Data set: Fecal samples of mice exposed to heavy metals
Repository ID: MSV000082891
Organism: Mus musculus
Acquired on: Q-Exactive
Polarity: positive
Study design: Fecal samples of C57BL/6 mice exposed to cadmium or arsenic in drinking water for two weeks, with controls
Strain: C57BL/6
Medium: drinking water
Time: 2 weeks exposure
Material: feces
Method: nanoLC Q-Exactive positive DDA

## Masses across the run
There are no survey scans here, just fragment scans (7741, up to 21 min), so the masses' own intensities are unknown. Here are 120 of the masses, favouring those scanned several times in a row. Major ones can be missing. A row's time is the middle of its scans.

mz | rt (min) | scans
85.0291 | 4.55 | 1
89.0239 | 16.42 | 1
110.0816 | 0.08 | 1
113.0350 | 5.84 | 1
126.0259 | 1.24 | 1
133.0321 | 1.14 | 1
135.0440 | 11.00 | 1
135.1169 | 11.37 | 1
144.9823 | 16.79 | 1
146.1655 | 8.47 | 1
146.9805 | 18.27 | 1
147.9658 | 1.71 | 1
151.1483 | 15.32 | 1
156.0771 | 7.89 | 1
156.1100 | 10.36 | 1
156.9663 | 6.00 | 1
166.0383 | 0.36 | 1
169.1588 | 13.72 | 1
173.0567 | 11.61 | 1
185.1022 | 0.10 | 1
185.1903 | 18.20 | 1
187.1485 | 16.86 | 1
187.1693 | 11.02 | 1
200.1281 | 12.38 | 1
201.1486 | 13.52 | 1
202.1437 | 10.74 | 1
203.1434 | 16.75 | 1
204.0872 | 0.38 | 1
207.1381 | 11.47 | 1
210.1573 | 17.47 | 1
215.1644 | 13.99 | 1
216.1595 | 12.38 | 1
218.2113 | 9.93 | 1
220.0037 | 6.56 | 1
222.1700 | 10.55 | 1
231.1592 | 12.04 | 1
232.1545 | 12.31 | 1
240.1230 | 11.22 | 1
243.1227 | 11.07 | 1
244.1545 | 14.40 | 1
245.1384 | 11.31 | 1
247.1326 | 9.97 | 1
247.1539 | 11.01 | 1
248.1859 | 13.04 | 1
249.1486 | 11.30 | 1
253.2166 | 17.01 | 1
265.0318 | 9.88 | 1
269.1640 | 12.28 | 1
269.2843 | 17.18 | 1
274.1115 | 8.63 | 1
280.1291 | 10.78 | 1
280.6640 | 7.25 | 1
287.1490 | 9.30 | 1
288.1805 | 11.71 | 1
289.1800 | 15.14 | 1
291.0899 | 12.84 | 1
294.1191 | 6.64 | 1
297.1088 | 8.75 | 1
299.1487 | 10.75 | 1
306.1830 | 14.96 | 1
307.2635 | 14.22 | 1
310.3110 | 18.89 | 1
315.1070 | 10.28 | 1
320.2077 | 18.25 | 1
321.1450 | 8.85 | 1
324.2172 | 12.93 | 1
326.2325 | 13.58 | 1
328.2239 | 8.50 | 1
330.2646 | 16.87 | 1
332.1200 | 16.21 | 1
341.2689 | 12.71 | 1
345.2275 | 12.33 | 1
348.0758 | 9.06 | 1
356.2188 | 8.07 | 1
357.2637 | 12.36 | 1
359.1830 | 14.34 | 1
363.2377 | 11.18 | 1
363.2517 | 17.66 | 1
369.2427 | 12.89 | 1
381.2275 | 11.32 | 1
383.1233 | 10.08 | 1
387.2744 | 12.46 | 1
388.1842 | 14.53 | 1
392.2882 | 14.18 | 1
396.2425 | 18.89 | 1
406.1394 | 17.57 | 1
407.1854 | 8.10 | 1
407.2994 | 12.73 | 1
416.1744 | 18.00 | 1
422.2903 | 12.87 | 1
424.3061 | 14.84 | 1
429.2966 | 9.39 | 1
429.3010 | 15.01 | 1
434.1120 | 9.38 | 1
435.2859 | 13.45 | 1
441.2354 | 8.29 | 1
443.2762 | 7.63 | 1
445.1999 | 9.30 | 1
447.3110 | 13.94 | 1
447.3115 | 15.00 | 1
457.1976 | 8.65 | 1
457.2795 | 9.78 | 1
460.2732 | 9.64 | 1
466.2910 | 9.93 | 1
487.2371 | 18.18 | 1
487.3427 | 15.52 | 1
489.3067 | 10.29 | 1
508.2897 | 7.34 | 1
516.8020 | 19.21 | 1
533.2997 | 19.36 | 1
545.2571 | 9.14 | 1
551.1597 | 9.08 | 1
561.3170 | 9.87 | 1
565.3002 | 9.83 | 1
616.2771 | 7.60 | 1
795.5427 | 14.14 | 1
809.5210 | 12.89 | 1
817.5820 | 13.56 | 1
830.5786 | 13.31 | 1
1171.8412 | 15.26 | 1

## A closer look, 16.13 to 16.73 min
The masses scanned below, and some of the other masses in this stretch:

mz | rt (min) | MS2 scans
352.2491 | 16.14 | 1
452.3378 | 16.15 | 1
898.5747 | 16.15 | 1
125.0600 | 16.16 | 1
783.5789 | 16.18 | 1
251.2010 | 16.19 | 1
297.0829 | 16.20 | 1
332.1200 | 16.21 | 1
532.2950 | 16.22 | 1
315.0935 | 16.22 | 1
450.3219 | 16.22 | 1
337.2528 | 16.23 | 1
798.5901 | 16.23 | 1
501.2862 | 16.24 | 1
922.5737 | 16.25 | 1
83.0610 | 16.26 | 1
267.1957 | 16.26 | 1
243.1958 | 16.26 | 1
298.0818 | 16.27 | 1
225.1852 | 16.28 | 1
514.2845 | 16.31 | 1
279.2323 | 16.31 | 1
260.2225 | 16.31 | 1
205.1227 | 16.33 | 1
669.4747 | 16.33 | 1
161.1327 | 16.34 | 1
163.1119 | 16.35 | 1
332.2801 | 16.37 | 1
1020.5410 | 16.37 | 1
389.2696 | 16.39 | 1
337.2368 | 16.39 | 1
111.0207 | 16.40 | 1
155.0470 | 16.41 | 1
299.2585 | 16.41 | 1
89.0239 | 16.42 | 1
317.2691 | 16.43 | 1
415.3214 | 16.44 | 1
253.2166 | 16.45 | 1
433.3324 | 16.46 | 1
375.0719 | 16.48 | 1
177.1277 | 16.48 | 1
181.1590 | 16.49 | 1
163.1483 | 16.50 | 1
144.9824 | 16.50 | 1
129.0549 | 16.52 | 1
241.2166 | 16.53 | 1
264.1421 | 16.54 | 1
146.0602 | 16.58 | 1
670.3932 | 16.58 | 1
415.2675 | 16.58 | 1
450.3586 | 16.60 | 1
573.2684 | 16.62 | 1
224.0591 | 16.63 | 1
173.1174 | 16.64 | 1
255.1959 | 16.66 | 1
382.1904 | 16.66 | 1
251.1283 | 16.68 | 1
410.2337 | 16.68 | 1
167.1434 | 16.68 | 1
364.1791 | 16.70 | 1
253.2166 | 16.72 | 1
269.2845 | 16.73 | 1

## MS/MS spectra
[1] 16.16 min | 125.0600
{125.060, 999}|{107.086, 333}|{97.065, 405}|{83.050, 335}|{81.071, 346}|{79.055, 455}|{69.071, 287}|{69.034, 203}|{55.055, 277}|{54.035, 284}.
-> Ion formula C7H9O2+; adduct and structure open.

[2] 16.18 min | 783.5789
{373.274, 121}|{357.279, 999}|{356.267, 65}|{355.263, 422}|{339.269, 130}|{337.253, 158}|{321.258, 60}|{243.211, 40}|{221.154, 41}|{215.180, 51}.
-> Tentative composition C48H79O8+.
Ranked candidates for C48H78O8 [M+H]+: CC(CCC(=O)O)C1CCC2C3C(O)CC4CC(OC(=O)CCC(C)C5CCC6C7C(O)CC8CC(O)CCC8(C)C7CC(O)C56C)CCC4(C)C3CCC12C 8%; CC(CCC(=O)OC1CCC2(C)C(C1)CC(O)C1C2CC(O)C2(C)C(C(C)CCC(=O)O)CCC12)C1CCC2C3CCC4CC(O)CCC4(C)C3CC(O)C12C 3%; something else 89%

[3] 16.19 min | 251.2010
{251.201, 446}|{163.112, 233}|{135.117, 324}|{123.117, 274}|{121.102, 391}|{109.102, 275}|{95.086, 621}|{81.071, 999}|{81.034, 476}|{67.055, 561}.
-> Ion formula C16H27O2+; adduct and structure open.

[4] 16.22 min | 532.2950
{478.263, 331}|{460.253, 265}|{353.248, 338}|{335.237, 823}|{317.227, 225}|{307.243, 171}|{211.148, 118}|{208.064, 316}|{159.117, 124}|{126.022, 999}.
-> Likely formula C26H45NO8S ([M+H]+, ion C26H46NO8S+). Class: Steroids and steroid derivatives.
Ranked candidates for C26H45NO8S [M+H]+: CC(CCC(=O)NCCS(=O)(=O)O)C1CCC2(O)C3C(O)CC4CC(O)CC(O)C4(C)C3CCC12C 4%; CC(CCC(=O)NCCS(=O)(=O)O)C1CCC2C3C(O)C(O)C4CC(O)CCC4(C)C3CC(O)C12C (in silico) 3%; CC(CCC(=O)NCCS(=O)(=O)O)C1C(O)CC2C3C(O)C(O)C4CC(O)CCC4(C)C3CCC21C (in silico) 3%; something else 90%

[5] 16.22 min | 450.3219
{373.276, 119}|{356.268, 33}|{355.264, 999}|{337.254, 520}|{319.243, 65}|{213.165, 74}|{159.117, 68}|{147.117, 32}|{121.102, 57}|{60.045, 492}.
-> Tentative composition C26H44NO5+.

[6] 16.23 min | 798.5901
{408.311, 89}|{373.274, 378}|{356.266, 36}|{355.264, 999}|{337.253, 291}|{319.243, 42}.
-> Tentative composition C48H80NO8+. This ion alone may not settle the call.

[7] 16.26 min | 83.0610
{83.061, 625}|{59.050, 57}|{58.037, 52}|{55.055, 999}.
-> Ion formula C4H7N2+; adduct and structure open. This scan alone may not settle the call.

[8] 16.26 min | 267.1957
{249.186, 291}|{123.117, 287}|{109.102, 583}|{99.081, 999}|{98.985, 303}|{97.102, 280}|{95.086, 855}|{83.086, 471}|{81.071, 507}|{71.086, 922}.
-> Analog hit: FA 18:2;O | [M+H]+ | delta -30.0470 | -C2H6. So [M+H]+ of C16H26O3. The formula is firmer than the structure.

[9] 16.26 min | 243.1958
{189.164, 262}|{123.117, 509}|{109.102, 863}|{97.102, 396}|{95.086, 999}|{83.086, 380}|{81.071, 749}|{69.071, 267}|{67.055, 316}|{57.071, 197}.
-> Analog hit: Nephrosteranic acid | CCCCCCCCCCCC1OC(=O)C(C)C1C(=O)O | [M+H]+ | delta -56.0262 | -C3H4O. Ion C14H27O3+, neutral C14H26O3. The scaffold is a hypothesis.

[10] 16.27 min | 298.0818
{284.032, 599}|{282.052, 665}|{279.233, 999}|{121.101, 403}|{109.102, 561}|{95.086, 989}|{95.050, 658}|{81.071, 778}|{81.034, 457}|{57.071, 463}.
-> Fragments with one fitting formula: 95.086 C7H11+, 95.050 C6H7O+, 81.071 C6H9+, 81.034 C5H5O+, 57.071 C4H9+.

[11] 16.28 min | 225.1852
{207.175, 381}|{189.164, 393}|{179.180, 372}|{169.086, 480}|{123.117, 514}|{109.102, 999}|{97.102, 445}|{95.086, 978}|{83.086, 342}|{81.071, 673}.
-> Ion formula C14H25O2+; adduct and structure open.

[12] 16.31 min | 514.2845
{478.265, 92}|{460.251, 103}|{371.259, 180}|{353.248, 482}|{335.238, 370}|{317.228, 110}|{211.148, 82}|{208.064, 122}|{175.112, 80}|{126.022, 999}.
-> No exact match. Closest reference: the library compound, CC(CCC(=O)NCCS(=O)(=O)O)C1CCC2C3C=CC4CC(=O)CCC4(C)C3CC(O)C12C ([M+H]+ 496.2727), shifted by +18.0106 (+H2O). That gives C26H44NO7S+. Most simply water added: a hydrated form, or a less dehydrated ion of the same compound, position undetermined. The scaffold is a hypothesis.

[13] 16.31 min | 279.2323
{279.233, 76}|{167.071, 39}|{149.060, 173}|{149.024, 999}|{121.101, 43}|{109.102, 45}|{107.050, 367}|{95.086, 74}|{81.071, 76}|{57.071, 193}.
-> Ion formula C18H31O2+; adduct and structure open. This scan alone may not settle the call. Some main peaks are unassigned, so the spectrum may be mixed.

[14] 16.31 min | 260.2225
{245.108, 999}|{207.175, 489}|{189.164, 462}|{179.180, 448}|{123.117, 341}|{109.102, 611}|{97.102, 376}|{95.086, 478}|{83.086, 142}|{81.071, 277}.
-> Appears at about the same time as scan 9, and the two masses fit one molecule, C14H26O3, as [M+H]+ there and [M+NH4]+ here. So this ion is probably C14H30NO3+.

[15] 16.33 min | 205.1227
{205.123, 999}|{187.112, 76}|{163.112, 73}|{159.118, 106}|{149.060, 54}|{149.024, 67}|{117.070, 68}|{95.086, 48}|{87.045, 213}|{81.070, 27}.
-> Ion formula C13H17O2+; adduct and structure open.

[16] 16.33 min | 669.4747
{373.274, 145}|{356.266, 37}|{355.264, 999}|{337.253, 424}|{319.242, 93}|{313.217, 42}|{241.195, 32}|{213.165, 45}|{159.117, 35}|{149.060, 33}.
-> Candidate ion formulas, none certain: C41H65O7+, score 0.54. The first would be C41H64O7 as [M+H]+.

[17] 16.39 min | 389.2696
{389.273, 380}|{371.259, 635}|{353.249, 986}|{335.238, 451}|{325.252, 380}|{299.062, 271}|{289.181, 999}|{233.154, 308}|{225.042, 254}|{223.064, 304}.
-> Likely formula C24H36O4 ([M+H]+, ion C24H37O4+). Class: Steroids and steroid derivatives.
Ranked candidates for C24H36O4 [M+H]+: 3,12-Diketocholanic acid, CC(CCC(=O)O)C1CCC2C3CCC4CC(=O)CCC4(C)C3CC(=O)C12C 37%; 7alpha-hydroxy-3-oxochol-4-en-24-oate, CC(CCC(=O)O)C1CCC2C3C(O)CC4=CC(=O)CCC4(C)C3CCC12C 16%; 3,6-Diketocholanic acid, CC(CCC(=O)O)C1CCC2C3CC(=O)C4CC(=O)CCC4(C)C3CCC12C 10%; CC(CCC(=O)O)C1CCC2C3C(=O)CC4CCCCC4(C)C3C(=O)CC12C 3%; something else 34%

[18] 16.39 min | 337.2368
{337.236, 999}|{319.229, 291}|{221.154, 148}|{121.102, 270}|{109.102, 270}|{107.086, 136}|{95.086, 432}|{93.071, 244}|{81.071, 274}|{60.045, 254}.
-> Fragments with one fitting formula: 121.102 C9H13+, 109.102 C8H13+, 95.086 C7H11+, 81.071 C6H9+, 60.045 C2H6NO+.

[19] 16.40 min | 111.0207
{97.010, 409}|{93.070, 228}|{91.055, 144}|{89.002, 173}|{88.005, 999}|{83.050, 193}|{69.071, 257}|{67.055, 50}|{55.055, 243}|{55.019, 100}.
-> Fragments with one fitting formula: 55.019 C3H3O+.

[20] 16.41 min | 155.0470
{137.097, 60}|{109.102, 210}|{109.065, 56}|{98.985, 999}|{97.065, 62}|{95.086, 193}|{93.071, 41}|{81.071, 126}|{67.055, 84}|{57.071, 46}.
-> Candidate ion formulas, none certain: C4H12O4P+, score 0.41. Precursor loses C4H8 to 98.985. Fragments with one fitting formula: 67.055 C5H7+.

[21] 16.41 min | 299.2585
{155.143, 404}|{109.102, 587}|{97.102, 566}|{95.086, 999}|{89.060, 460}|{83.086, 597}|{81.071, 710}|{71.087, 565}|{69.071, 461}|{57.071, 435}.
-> Likely formula C18H34O3 ([M+H]+, ion C18H35O3+).

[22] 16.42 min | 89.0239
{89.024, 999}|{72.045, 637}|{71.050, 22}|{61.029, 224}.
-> Precursor loses CO to 61.029. Fragments with one fitting formula: 61.029 C2H5O2+.

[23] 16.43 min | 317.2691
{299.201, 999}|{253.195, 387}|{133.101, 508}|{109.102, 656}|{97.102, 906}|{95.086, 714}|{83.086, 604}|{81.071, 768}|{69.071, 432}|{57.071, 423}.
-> Ion formula C18H37O4+; adduct and structure open.

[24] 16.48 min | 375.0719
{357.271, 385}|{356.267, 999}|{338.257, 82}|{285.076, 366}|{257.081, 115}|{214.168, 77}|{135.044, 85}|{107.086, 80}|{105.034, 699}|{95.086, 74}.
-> Fragments with one fitting formula: 107.086 C8H11+, 95.086 C7H11+.

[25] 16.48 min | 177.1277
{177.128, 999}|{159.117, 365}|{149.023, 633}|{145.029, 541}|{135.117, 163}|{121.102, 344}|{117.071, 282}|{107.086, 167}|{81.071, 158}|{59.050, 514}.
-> Ion formula C12H17O+; adduct and structure open.

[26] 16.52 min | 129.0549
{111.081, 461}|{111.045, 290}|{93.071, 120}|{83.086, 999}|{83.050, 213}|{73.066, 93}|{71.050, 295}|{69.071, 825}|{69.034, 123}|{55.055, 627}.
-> Ion formula C6H9O3+; adduct and structure open.

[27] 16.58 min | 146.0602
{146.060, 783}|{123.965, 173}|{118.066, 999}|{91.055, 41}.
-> Ion formula C9H8NO+; adduct and structure open.

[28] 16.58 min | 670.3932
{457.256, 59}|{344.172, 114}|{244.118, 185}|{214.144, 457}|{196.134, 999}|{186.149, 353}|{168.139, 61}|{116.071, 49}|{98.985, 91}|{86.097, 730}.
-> Likely formula C33H55N3O11 ([M+H]+, ion C33H56N3O11+). Class: Peptidomimetics.
Ranked candidates for C33H55N3O11 [M+H]+: CC(C)C1OC(=O)C(C(C)C)N(C)C(=O)C(C(C)C)OC(=O)C(C(C)C(=O)O)N(C)C(=O)C(C(C)C)OC(=O)C(C(C)C)N(C)C1=O (in silico) 18%; something else 82%

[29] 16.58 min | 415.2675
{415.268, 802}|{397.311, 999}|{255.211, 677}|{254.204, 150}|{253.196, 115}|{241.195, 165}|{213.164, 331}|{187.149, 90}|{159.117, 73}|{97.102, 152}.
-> Fragments with one fitting formula: 159.117 C12H15+, 97.102 C7H13+.

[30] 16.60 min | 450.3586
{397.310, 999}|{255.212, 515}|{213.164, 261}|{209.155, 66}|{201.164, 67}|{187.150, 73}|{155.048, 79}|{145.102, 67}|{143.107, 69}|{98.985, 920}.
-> Ion formula C27H48NO4+; adduct and structure open. Some main peaks are unassigned, so the spectrum may be mixed.

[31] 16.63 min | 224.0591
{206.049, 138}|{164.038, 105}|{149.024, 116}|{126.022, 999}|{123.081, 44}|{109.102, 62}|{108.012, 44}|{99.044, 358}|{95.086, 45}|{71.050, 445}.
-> Likely formula C7H13NO5S ([M+H]+, ion C7H14NO5S+).
Ranked candidates for C7H13NO5S [M+H]+: 2-(4-oxopentanoylamino)ethanesulfonic acid, CC(=O)CCC(=O)NCCS(=O)(=O)O (in silico) 13%; something else 87%

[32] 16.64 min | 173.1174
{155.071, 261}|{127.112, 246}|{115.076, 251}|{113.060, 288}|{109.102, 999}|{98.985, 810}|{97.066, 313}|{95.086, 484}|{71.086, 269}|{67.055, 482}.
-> Likely formula C9H16O3 ([M+H]+, ion C9H17O3+).

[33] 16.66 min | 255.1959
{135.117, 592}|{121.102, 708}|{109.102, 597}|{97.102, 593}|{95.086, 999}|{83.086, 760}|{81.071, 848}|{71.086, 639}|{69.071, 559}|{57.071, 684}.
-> Ion formula C15H27O3+; adduct and structure open.

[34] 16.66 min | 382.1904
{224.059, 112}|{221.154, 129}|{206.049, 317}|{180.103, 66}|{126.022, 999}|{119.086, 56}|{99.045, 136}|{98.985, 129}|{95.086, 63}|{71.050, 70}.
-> Likely formula C16H31NO7S ([M+H]+, ion C16H32NO7S+).
Ranked candidates for C16H31NO7S [M+H]+: CCC(O)C(O)CCCC(=O)CCCCCC(=O)NCCS(=O)(=O)O (in silico) 5%; CCC(CCCCO)COC(=O)CCCCC(=O)NCCS(=O)(=O)O (in silico) 5%; CC(C)(CO)COC(=O)CCCCCCCC(=O)NCCS(=O)(=O)O (in silico) 3%; something else 87%

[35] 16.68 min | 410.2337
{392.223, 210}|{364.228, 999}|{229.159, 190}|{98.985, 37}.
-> Likely formula C25H31NO4 ([M+H]+, ion C25H32NO4+).

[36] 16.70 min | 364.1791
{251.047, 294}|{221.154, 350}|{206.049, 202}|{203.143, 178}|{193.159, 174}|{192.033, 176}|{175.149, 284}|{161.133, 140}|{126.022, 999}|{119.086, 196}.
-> Appears at about the same time as scan 34, and the two masses fit one molecule, C16H31NO7S, as [M+H]+ there and [M+H-H2O]+ here. That would make the ion C16H30NO6S+.

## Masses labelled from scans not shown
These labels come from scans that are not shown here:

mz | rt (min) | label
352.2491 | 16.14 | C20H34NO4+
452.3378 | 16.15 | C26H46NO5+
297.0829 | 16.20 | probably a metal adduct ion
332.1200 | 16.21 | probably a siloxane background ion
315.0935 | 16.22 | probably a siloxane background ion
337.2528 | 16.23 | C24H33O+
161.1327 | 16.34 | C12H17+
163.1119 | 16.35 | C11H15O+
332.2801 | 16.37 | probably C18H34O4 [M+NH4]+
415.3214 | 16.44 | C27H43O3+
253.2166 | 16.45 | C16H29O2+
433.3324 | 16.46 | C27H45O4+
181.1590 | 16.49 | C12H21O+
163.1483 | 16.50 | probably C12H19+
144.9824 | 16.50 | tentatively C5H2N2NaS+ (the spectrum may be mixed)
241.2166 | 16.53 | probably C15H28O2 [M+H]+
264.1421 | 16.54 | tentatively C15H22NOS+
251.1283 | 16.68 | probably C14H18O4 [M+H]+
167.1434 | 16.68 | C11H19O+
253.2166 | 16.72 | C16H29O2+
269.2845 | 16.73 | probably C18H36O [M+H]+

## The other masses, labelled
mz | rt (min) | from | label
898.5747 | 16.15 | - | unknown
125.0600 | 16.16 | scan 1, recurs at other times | C7H9O2+ (perhaps background, or a peak's tail)
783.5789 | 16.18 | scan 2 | tentatively C48H79O8+
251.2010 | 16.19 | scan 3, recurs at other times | C16H27O2+ (perhaps background, or a peak's tail)
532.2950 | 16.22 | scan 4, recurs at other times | probably C26H45NO8S [M+H]+ (perhaps background, or a peak's tail)
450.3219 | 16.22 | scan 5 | tentatively C26H44NO5+
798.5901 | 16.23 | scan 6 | tentatively C48H80NO8+
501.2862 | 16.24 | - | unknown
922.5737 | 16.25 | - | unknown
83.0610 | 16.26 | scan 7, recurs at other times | probably C4H7N2+ (perhaps background, or a peak's tail)
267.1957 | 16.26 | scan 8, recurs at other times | probably C16H26O3 [M+H]+ (perhaps background, or a peak's tail)
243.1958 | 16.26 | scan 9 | probably C14H26O3 [M+H]+
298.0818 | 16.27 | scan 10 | unknown
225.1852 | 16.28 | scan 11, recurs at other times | C14H25O2+ (perhaps background, or a peak's tail)
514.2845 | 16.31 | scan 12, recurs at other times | C26H44NO7S+ (perhaps background, or a peak's tail)
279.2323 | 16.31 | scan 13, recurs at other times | probably C18H31O2+ (the spectrum may be mixed) (perhaps background, or a peak's tail)
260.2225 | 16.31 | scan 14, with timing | probably [M+NH4]+ of the molecule that gives 243.1958 (C14H26O3)
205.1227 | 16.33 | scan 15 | C13H17O2+
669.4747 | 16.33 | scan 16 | unknown
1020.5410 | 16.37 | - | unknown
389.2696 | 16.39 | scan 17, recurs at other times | probably C24H36O4 [M+H]+ (perhaps background, or a peak's tail)
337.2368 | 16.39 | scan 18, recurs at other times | unknown (perhaps background, or a peak's tail)
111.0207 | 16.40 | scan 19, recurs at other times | unknown (perhaps background, or a peak's tail)
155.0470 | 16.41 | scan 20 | unknown
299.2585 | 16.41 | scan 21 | probably C18H34O3 [M+H]+
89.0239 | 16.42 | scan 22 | unknown
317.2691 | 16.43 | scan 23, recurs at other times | C18H37O4+ (perhaps background, or a peak's tail)
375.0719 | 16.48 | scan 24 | unknown
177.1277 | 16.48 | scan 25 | C12H17O+
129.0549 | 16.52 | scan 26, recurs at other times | C6H9O3+ (perhaps background, or a peak's tail)
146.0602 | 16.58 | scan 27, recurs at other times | C9H8NO+ (perhaps background, or a peak's tail)
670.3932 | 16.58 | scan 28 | probably C33H55N3O11 [M+H]+
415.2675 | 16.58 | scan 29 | unknown
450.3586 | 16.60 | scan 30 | probably C27H48NO4+ (the spectrum may be mixed)
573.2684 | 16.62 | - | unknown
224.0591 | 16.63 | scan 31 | probably C7H13NO5S [M+H]+
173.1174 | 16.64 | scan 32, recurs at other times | probably C9H16O3 [M+H]+ (perhaps background, or a peak's tail)
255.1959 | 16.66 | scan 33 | C15H27O3+
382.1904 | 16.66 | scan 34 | probably C16H31NO7S [M+H]+
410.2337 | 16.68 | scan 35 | probably C25H31NO4 [M+H]+
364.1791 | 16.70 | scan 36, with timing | probably [M+H-H2O]+ of the molecule that gives 382.1904 (C16H31NO7S)

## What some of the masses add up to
- At 16.26 min, 2 masses probably come from one molecule, C14H26O3: 243.1958 [M+H]+ and 260.2225 [M+NH4]+.
- At 16.66 min, 2 masses probably come from one molecule, C16H31NO7S: 382.1904 [M+H]+ and 364.1791 [M+H-H2O]+.